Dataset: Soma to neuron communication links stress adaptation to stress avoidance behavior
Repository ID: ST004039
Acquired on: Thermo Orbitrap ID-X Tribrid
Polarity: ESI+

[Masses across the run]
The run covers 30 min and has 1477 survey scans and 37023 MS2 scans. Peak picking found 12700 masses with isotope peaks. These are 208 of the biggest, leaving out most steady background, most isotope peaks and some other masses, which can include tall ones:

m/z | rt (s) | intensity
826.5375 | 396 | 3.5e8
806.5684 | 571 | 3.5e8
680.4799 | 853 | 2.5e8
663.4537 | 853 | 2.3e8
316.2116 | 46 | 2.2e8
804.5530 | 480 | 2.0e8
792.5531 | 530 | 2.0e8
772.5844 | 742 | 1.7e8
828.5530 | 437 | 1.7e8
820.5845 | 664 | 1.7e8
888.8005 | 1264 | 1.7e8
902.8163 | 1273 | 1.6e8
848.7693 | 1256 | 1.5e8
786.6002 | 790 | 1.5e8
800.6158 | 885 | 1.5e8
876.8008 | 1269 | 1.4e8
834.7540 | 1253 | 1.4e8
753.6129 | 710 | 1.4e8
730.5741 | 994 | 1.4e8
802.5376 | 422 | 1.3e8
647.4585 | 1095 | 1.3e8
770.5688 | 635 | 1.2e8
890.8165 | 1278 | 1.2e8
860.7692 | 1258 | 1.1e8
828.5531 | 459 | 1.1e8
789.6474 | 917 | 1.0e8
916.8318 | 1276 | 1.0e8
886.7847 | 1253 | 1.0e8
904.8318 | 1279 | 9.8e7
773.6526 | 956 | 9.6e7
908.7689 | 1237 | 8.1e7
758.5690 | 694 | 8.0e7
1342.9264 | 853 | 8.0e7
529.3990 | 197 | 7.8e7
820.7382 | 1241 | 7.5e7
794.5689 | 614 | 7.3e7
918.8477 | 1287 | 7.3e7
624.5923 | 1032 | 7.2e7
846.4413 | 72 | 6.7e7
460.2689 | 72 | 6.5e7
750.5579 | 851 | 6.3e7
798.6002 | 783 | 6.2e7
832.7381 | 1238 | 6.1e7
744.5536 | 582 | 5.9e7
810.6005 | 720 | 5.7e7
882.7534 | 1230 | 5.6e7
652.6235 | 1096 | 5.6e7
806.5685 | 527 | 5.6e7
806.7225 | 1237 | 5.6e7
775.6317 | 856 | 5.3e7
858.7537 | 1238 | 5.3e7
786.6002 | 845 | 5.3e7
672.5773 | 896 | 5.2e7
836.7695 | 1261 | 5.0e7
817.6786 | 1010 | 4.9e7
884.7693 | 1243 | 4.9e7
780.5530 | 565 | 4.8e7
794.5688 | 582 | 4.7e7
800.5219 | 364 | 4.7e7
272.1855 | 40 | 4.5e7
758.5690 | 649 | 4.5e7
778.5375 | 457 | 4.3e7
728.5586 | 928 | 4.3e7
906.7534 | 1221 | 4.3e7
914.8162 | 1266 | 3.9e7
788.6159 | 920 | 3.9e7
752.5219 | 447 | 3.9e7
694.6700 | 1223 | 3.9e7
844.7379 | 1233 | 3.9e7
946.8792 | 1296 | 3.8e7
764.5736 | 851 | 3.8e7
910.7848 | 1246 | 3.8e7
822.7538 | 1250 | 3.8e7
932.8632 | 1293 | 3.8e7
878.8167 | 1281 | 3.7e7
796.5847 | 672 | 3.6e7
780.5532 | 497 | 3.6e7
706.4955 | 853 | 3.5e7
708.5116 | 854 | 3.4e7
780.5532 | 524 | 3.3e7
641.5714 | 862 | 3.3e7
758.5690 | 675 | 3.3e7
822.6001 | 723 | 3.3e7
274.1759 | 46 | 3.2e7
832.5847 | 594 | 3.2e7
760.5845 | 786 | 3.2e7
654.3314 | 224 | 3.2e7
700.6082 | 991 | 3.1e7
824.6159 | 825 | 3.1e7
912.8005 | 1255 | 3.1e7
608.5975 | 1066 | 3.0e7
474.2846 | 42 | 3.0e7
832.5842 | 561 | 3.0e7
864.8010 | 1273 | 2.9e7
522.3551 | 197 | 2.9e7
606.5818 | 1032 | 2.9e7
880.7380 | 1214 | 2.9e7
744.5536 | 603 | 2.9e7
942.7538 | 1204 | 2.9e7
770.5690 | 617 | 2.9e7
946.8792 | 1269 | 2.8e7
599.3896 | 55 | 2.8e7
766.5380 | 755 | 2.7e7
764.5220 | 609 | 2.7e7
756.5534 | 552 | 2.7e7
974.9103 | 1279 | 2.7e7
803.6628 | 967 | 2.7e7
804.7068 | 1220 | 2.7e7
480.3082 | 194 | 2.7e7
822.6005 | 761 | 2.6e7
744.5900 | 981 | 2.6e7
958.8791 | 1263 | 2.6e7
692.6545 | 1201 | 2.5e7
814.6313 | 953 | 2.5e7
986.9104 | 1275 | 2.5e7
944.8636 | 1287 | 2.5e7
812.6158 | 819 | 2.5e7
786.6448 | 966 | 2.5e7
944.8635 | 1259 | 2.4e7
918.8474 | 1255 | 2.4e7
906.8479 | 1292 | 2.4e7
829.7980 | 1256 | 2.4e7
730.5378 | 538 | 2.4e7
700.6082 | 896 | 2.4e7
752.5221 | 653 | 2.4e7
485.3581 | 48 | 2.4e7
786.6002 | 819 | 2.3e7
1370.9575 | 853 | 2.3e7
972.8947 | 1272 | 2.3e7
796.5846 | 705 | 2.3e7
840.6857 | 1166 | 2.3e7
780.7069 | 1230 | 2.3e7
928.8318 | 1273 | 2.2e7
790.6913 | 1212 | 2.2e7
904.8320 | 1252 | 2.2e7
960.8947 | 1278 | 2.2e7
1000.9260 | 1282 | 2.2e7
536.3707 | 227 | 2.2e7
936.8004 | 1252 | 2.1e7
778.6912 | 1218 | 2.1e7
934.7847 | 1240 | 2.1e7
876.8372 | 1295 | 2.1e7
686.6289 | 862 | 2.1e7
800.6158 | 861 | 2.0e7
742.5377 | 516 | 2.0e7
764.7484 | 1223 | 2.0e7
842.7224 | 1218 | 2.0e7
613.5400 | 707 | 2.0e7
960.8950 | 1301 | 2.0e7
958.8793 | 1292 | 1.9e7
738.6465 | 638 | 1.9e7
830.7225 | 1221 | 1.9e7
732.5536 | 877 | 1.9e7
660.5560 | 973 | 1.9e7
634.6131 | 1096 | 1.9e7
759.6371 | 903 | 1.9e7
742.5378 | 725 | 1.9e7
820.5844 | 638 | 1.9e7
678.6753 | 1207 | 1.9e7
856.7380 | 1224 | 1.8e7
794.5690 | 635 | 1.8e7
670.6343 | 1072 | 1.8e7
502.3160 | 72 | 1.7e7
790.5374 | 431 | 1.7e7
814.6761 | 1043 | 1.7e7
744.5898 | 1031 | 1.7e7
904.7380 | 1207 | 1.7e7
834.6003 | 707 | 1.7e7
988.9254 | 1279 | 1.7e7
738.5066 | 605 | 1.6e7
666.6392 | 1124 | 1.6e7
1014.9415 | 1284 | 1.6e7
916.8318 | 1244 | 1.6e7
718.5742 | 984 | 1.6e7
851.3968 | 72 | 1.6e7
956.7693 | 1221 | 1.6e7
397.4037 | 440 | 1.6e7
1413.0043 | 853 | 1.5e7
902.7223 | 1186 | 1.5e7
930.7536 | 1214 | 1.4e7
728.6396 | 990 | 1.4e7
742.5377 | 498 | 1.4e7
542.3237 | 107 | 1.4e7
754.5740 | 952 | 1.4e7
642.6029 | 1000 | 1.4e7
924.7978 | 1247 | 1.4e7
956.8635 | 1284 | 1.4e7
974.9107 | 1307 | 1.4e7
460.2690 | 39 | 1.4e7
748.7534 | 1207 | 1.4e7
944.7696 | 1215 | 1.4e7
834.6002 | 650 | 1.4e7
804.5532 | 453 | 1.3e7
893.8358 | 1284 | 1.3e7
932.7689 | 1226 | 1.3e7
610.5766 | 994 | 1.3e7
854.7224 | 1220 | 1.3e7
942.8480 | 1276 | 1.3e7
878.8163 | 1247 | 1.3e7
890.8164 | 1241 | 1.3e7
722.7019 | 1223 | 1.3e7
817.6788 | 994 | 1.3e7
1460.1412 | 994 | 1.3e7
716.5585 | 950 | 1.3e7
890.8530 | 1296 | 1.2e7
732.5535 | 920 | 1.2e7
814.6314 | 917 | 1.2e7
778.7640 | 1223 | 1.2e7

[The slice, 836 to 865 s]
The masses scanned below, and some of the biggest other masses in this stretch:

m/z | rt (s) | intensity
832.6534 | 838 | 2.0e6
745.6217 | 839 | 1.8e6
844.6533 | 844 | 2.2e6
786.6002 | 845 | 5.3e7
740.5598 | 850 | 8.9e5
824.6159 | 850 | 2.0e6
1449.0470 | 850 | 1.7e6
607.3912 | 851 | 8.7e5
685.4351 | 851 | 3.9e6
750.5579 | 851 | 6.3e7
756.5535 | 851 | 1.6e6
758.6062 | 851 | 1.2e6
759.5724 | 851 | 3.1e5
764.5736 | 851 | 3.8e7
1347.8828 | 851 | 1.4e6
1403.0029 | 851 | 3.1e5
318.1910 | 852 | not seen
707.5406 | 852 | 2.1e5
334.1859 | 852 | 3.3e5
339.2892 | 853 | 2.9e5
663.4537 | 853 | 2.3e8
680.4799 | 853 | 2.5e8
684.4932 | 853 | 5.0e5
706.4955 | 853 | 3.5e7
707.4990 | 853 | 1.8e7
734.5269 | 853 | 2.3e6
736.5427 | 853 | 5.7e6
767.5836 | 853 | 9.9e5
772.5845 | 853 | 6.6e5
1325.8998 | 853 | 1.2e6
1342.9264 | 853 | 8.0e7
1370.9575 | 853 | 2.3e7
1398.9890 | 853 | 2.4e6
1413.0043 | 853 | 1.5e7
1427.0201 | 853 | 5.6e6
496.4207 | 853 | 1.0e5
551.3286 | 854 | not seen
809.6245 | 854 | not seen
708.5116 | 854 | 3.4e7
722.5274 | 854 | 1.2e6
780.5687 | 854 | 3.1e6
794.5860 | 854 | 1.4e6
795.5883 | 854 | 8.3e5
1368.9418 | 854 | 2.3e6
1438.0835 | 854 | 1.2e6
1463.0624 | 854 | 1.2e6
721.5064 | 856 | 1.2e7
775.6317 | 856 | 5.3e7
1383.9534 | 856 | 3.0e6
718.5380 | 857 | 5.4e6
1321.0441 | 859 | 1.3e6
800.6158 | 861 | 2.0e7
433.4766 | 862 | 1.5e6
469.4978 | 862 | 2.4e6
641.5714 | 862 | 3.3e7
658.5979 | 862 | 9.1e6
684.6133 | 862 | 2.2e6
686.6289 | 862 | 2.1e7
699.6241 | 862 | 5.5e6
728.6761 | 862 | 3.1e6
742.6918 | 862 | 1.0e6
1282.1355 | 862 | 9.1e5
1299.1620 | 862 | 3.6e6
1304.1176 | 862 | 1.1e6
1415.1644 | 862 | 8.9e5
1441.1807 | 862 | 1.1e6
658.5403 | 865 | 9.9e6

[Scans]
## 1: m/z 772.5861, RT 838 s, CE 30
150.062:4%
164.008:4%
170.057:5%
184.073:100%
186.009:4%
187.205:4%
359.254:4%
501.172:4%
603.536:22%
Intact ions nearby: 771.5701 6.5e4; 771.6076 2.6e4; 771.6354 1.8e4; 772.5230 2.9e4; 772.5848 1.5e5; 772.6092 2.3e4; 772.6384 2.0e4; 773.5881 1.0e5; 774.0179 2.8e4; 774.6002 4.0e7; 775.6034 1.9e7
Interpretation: Composition C43H83NO8P+; not identified further. Confidence 0.99. Likely class: Glycerophospholipids.
Fragment ions:
- m/z 170.057 C4H13NO4P+
- m/z 184.073 C5H15NO4P+
- m/z 187.205 C12H27O+
- m/z 603.536 C42H69NO+•

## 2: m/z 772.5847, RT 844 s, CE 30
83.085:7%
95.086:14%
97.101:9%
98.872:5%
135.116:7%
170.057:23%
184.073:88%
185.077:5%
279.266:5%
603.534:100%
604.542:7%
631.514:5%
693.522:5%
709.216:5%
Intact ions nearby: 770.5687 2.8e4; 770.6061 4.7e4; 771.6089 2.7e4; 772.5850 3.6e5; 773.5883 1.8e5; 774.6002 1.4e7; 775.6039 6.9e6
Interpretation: Composition C43H83NO8P+; not identified further. Confidence 0.99. Likely class: Glycerophospholipids.
Fragment ions:
- m/z 83.085 C6H11+
- m/z 95.086 C7H11+
- m/z 97.101 C7H13+
- m/z 135.116 C10H15+
- m/z 170.057 C4H13NO4P+
- m/z 184.073 C5H15NO4P+
- m/z 603.534 C39H71O4+
- m/z 604.542 C35H75NO4P+
- m/z 693.522 C41H74O6P+

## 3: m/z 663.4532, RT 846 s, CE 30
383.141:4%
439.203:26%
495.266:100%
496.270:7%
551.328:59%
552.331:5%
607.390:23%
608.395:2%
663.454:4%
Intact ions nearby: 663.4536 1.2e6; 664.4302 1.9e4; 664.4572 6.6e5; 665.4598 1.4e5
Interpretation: [M+H]+, C42H63O4P, CC(C)(C)c1ccc(OP(=O)(Oc2ccc(C(C)(C)C)cc2C(C)(C)C)Oc2ccc(C(C)(C)C)cc2C(C)(C)C)c(C(C)(C)C)c1, Tris(2,4-di-tert-butylphenyl)phosphate [level 2].
Fragment ions:
- m/z 383.141 C22H24O4P+
- m/z 439.203 C26H32O4P+
- m/z 495.266 C30H40O4P+
- m/z 551.328 C34H48O4P+
- m/z 607.390 C38H56O4P+ (loss of C4H8)
- m/z 663.454 C42H64O4P+ (precursor)

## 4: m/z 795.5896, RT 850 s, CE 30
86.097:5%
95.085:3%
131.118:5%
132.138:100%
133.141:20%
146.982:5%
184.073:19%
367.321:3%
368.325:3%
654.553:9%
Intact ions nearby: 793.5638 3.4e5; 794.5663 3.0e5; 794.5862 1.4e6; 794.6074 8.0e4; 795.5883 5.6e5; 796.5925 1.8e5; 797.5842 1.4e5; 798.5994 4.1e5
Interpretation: Best ion formula, uncertain: C46H84O8P+. This ion alone may not settle the call. Some main peaks are unassigned, so the spectrum may be mixed.

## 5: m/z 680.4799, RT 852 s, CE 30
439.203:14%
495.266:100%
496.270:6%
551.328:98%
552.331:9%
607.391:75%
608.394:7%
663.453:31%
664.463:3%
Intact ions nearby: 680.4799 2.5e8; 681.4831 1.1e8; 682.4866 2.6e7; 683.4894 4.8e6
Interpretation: Comes out with scan 3, and together they fit one molecule, C42H63O4P, as [M+H]+ there and [M+NH4]+ here. [M+NH4]+ of C42H63O4P, probably Tris(2,4-di-tert-butylphenyl)phosphate, CC(C)(C)c1ccc(OP(=O)(Oc2ccc(C(C)(C)C)cc2C(C)(C)C)Oc2ccc(C(C)(C)C)cc2C(C)(C)C)c(C(C)(C)C)c1. Confidence 0.70.
Fragment ions:
- m/z 439.203 C26H32O4P+
- m/z 495.266 C30H40O4P+
- m/z 551.328 C34H48O4P+
- m/z 607.391 C38H56O4P+ (loss of C4H11N)
- m/z 663.453 C42H64O4P+ (loss of NH3)
Structure candidates for C42H63O4P [M+NH4]+, most likely first:
- Tris(2,4-di-tert-butylphenyl)phosphate, CC(C)(C)c1ccc(OP(=O)(Oc2ccc(C(C)(C)C)cc2C(C)(C)C)Oc2ccc(C(C)(C)C)cc2C(C)(C)C)c(C(C)(C)C)c1, p=0.70
- tris(3,5-ditert-butylphenyl) phosphate, CC(C)(C)c1cc(OP(=O)(Oc2cc(C(C)(C)C)cc(C(C)(C)C)c2)Oc2cc(C(C)(C)C)cc(C(C)(C)C)c2)cc(C(C)(C)C)c1, p=0.04
- something else, p=0.26

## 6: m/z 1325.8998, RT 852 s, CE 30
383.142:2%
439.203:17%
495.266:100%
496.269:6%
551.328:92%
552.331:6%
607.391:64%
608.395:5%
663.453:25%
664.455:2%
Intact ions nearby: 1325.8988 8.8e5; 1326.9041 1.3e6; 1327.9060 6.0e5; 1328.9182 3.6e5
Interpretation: Comes out with scan 3, and the two masses fit one molecule, C42H63O4P, as [M+H]+ there and [2M+H]+ here. That would make the ion C84H127O8P2+.

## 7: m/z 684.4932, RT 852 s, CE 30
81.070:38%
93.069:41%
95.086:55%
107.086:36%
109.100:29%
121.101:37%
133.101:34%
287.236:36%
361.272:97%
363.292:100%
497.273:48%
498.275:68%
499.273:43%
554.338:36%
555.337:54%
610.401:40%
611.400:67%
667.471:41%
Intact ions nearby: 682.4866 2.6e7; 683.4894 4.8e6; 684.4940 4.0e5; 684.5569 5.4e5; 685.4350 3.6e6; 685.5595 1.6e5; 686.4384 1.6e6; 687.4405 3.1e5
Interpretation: Small ions: 133.101 C10H13+, 121.101 C9H13+, 107.086 C8H11+, 95.086 C7H11+, 93.069 C7H9+, 81.070 C6H9+. The spectrum may be mixed.

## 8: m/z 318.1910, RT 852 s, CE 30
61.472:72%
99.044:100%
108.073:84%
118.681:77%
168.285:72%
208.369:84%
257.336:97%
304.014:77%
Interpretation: Best ion formula, uncertain: C15H28NO6+. Some main peaks are unassigned, so the spectrum may be mixed.

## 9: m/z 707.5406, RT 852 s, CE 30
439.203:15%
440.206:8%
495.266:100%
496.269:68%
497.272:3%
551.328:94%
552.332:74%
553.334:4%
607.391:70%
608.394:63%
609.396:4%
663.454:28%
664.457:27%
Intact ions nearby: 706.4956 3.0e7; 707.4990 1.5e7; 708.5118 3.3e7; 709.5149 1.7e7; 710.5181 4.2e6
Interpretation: Best ion formula, uncertain: C38H77NO8P+. What was isolated is the M+1 isotope of that ion. The spectrum may be mixed.

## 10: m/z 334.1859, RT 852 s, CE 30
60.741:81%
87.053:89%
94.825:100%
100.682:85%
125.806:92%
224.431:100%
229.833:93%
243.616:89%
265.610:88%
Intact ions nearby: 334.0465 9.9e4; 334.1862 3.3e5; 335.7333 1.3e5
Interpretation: Best ion formula, uncertain: C15H28NO7+. A better scan would help confirm this. Some main peaks are unassigned, so the spectrum may be mixed.

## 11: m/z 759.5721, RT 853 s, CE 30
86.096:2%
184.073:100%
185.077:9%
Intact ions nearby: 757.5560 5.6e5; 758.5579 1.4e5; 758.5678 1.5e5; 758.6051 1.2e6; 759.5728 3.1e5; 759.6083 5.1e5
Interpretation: Probably PC 34:2, C42H80NO8P, as [M+H]+. What was isolated is the M+1 isotope of that ion. Confidence 0.88. The spectrum may be mixed.

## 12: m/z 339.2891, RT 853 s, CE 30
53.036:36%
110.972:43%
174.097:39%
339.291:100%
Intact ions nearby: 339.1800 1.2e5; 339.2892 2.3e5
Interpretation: Composition C21H39O3+; not identified further. A better scan would help confirm this. Some main peaks are unassigned, so the spectrum may be mixed.

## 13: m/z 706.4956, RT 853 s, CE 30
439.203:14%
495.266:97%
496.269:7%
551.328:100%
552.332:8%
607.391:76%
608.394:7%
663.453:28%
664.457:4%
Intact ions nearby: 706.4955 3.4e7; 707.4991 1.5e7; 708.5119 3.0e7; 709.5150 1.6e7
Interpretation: Formula candidates: C44H69NO4P+ 0.48.

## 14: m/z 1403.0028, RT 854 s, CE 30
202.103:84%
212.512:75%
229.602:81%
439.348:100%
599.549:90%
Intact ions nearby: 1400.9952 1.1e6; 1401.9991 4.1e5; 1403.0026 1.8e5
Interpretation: Best ion formula, uncertain: C72H132N13O14+. A better scan would help confirm this. Some main peaks are unassigned, so the spectrum may be mixed.

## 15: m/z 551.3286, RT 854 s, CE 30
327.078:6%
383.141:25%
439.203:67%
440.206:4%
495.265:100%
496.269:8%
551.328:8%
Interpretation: Tentatively bis(2,4-ditert-butylphenyl) phenyl phosphate, CC(C)(C)c1ccc(OP(=O)(Oc2ccccc2)Oc2ccc(C(C)(C)C)cc2C(C)(C)C)c(C(C)(C)C)c1 (C34H47O4P, [M+H]+). Confidence 0.55. Likely class: Organic phosphoric acids and derivatives.
Fragment ions:
- m/z 327.078 C18H16O4P+
- m/z 383.141 C22H24O4P+
- m/z 439.203 C26H32O4P+
- m/z 495.265 C30H40O4P+ (loss of C4H8)
- m/z 551.328 C34H48O4P+ (precursor)
Structure candidates for C34H47O4P [M+H]+, most likely first:
- bis(2,4-ditert-butylphenyl) phenyl phosphate, CC(C)(C)c1ccc(OP(=O)(Oc2ccccc2)Oc2ccc(C(C)(C)C)cc2C(C)(C)C)c(C(C)(C)C)c1, p=0.55
- something else, p=0.45

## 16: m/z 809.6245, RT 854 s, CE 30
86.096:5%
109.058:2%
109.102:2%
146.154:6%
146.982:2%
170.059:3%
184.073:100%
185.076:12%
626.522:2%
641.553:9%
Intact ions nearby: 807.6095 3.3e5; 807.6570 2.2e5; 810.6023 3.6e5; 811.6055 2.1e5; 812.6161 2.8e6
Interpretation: Best ion formula, uncertain: C47H87NO7P+.

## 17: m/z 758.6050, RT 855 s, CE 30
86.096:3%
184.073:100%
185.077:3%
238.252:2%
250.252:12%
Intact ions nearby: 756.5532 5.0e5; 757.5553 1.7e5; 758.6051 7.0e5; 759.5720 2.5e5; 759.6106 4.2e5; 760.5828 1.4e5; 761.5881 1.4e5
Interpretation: Best ion formula, uncertain: C43H85NO7P+. Confidence 0.87. Likely class: Glycerophospholipids.
Fragment ions:
- m/z 184.073 C5H15NO4P+
- m/z 250.252 C17H32N+

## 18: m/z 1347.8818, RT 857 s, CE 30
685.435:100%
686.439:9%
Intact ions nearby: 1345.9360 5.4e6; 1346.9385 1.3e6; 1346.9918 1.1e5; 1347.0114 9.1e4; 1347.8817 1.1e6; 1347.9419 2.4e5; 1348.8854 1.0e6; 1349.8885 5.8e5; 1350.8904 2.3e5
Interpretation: Comes out with scan 3, and the two masses fit one molecule, C42H63O4P, as [M+H]+ there and [2M+Na]+ here. So this ion is probably C84H126NaO8P2+.

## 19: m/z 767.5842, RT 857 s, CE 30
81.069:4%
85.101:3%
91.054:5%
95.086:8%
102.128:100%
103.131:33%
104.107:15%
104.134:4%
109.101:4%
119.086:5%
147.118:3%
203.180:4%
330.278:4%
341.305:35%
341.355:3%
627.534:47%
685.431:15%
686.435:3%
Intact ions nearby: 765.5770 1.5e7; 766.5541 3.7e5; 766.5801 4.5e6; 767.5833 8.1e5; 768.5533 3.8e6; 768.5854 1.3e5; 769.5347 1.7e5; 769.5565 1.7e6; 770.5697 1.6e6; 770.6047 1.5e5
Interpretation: Small ions: 119.086 C9H11+, 104.107 C5H14NO+, 102.128 C6H16N+, 95.086 C7H11+. Commonly read as 104.107 (choline), though other structures fit.

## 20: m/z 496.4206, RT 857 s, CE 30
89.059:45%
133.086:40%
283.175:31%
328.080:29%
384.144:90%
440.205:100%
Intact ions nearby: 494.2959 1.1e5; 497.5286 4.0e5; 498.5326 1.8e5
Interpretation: Best ion formula, uncertain: C26H58NO7+.

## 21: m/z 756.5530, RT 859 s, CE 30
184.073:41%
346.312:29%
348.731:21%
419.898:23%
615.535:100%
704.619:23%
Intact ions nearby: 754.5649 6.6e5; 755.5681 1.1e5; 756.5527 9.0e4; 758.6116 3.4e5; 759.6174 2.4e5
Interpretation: Best ion formula, uncertain: C42H79NO8P+. Confidence 0.84. Likely class: Glycerophospholipids.
Fragment ions:
- m/z 184.073 C5H15NO4P+

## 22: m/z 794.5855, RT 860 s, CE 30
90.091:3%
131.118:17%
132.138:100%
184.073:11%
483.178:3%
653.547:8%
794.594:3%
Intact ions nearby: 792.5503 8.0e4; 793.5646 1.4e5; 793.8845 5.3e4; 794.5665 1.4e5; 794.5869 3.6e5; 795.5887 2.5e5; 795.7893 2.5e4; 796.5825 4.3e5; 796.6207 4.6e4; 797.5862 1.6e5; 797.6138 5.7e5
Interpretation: Small ions: 132.138 C7H18NO+, 131.118 C6H15N2O+.

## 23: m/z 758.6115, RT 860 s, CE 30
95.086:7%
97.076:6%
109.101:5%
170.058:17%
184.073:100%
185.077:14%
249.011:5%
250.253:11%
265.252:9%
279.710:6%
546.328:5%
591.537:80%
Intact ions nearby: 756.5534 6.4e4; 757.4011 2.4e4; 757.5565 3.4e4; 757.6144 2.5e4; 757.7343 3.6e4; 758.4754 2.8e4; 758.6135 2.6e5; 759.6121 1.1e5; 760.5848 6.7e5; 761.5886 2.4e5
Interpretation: Small ions: 109.101 C8H13+, 95.086 C7H11+.

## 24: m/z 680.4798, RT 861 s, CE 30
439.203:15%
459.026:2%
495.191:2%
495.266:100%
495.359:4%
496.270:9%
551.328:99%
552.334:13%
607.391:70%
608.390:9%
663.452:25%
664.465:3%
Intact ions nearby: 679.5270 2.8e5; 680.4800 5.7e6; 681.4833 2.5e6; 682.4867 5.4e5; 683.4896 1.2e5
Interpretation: This mass peaks at the same time as that of scan 3, and the two masses fit one molecule, C42H63O4P, as [M+H]+ there and [M+NH4]+ here. [M+NH4]+ of C42H63O4P, probably Tris(2,4-di-tert-butylphenyl)phosphate, CC(C)(C)c1ccc(OP(=O)(Oc2ccc(C(C)(C)C)cc2C(C)(C)C)Oc2ccc(C(C)(C)C)cc2C(C)(C)C)c(C(C)(C)C)c1. Confidence 0.79. Likely class: Organic phosphoric acids and derivatives.
Fragment ions:
- m/z 439.203 C26H32O4P+
- m/z 495.266 C30H40O4P+
- m/z 495.359 C29H52O4P+
- m/z 551.328 C34H48O4P+
- m/z 607.391 C38H56O4P+ (loss of C4H11N)
- m/z 663.452 C42H64O4P+ (loss of NH3)
Structure candidates for C42H63O4P [M+NH4]+, most likely first:
- Tris(2,4-di-tert-butylphenyl)phosphate, CC(C)(C)c1ccc(OP(=O)(Oc2ccc(C(C)(C)C)cc2C(C)(C)C)Oc2ccc(C(C)(C)C)cc2C(C)(C)C)c(C(C)(C)C)c1, p=0.79
- something else, p=0.21

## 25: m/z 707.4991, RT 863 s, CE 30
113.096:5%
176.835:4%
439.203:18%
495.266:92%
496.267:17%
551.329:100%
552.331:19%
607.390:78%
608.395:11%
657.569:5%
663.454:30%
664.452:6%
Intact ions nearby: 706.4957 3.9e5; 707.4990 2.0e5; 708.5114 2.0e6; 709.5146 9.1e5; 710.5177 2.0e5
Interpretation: Best ion formula, uncertain: C39H73NaO7P+. This ion alone may not settle the call. Some main peaks are unassigned, so the spectrum may be mixed.

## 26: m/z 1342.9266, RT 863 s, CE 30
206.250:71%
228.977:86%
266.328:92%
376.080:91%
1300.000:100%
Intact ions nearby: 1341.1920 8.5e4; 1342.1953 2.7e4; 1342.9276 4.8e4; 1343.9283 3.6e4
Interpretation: Composition C84H130NO8P2+; not identified further. This ion alone may not settle the call. Some main peaks are unassigned, so the spectrum may be mixed.

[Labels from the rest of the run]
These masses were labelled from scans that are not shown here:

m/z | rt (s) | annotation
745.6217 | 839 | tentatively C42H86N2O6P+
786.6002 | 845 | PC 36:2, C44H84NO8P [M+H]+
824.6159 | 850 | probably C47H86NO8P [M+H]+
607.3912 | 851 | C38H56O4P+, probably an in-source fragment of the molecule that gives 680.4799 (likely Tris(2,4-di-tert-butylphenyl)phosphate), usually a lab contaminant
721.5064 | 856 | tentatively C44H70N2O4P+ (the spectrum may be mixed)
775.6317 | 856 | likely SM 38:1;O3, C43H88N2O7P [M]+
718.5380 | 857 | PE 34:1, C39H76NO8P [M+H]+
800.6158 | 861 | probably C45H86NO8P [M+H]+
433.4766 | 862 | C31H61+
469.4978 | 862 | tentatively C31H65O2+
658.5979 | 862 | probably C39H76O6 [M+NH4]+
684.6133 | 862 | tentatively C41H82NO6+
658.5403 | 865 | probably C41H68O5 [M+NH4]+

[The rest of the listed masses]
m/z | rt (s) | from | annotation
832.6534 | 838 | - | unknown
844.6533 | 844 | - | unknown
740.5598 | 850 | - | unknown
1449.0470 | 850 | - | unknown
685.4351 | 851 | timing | probably [M+Na]+ of the molecule that gives 680.4799 (likely Tris(2,4-di-tert-butylphenyl)phosphate), usually a lab contaminant
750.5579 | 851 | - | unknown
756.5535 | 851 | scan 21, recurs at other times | tentatively C42H79NO8P+ (perhaps background, or a peak's tail)
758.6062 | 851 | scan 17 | tentatively C43H85NO7P+
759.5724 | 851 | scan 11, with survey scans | probably an isotope peak of 758.5692
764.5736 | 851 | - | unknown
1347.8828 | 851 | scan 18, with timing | probably [2M+Na]+ of the molecule that gives 680.4799 (likely Tris(2,4-di-tert-butylphenyl)phosphate), usually a lab contaminant
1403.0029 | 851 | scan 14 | tentatively C72H132N13O14+ (the spectrum may be mixed)
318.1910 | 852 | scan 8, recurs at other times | tentatively C15H28NO6+ (the spectrum may be mixed) (not in the survey scan, so doubtful) (perhaps background, or a peak's tail)
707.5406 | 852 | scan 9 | perhaps an isotope peak of C38H77NO8P+
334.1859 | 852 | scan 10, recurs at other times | tentatively C15H28NO7+ (the spectrum may be mixed) (perhaps background, or a peak's tail)
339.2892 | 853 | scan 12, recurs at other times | probably C21H39O3+ (the spectrum may be mixed) (perhaps background, or a peak's tail)
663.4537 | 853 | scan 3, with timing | probably [M+H]+ of the molecule that gives 680.4799 (likely Tris(2,4-di-tert-butylphenyl)phosphate), usually a lab contaminant
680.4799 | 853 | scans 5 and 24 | likely Tris(2,4-di-tert-butylphenyl)phosphate, C42H63O4P [M+NH4]+, usually a lab contaminant
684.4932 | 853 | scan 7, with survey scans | probably an isotope peak of 680.4799
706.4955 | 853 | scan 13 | unknown
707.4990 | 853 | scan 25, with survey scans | probably an isotope peak of 706.4955, and not the ion that its scan alone suggests
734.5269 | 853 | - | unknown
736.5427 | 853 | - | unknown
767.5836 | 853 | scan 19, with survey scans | probably an isotope peak of 764.5736
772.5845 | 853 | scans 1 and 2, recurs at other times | C43H83NO8P+ (perhaps background, or a peak's tail)
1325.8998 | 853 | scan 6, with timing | probably [2M+H]+ of the molecule that gives 680.4799 (likely Tris(2,4-di-tert-butylphenyl)phosphate), usually a lab contaminant
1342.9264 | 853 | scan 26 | probably C84H130NO8P2+ (the spectrum may be mixed)
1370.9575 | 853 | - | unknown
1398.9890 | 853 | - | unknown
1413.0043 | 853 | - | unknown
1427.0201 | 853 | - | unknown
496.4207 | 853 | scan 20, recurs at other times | tentatively C26H58NO7+ (perhaps background, or a peak's tail)
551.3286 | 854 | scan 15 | tentatively bis(2,4-ditert-butylphenyl) phenyl phosphate, C34H47O4P [M+H]+, usually a lab contaminant (not in the survey scan, so doubtful)
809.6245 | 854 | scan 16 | perhaps an isotope peak of C47H87NO7P+ (not in the survey scan, so doubtful)
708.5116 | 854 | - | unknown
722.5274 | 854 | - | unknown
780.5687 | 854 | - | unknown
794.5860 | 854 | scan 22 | unknown
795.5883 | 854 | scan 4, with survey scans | probably an isotope peak of 794.5860, and not the ion that its scan alone suggests
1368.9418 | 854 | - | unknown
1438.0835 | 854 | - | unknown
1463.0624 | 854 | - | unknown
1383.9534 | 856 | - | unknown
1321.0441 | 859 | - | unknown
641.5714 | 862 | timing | probably [M+H]+ of the molecule that gives 658.5979 (C39H76O6)
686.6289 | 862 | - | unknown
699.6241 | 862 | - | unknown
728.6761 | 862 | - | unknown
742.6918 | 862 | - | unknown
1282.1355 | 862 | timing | probably [2M+H]+ of the molecule that gives 658.5979 (C39H76O6)
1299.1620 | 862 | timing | probably [2M+NH4]+ of the molecule that gives 658.5979 (C39H76O6)
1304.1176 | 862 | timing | probably [2M+Na]+ of the molecule that gives 658.5979 (C39H76O6)
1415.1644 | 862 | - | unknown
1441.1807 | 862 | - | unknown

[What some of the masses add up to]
- At 853 s, 6 masses probably come from one molecule, likely Tris(2,4-di-tert-butylphenyl)phosphate (C42H63O4P), usually a lab contaminant: 680.4799 [M+NH4]+, 663.4537 [M+H]+, 685.4351 [M+Na]+, 1325.8998 [2M+H]+, 1347.8828 [2M+Na]+ and 607.3912 fragment.
- At 862 s, 5 masses probably come from one molecule, C39H76O6: 658.5979 [M+NH4]+, 641.5714 [M+H]+, 1282.1355 [2M+H]+, 1304.1176 [2M+Na]+ and 1299.1620 [2M+NH4]+.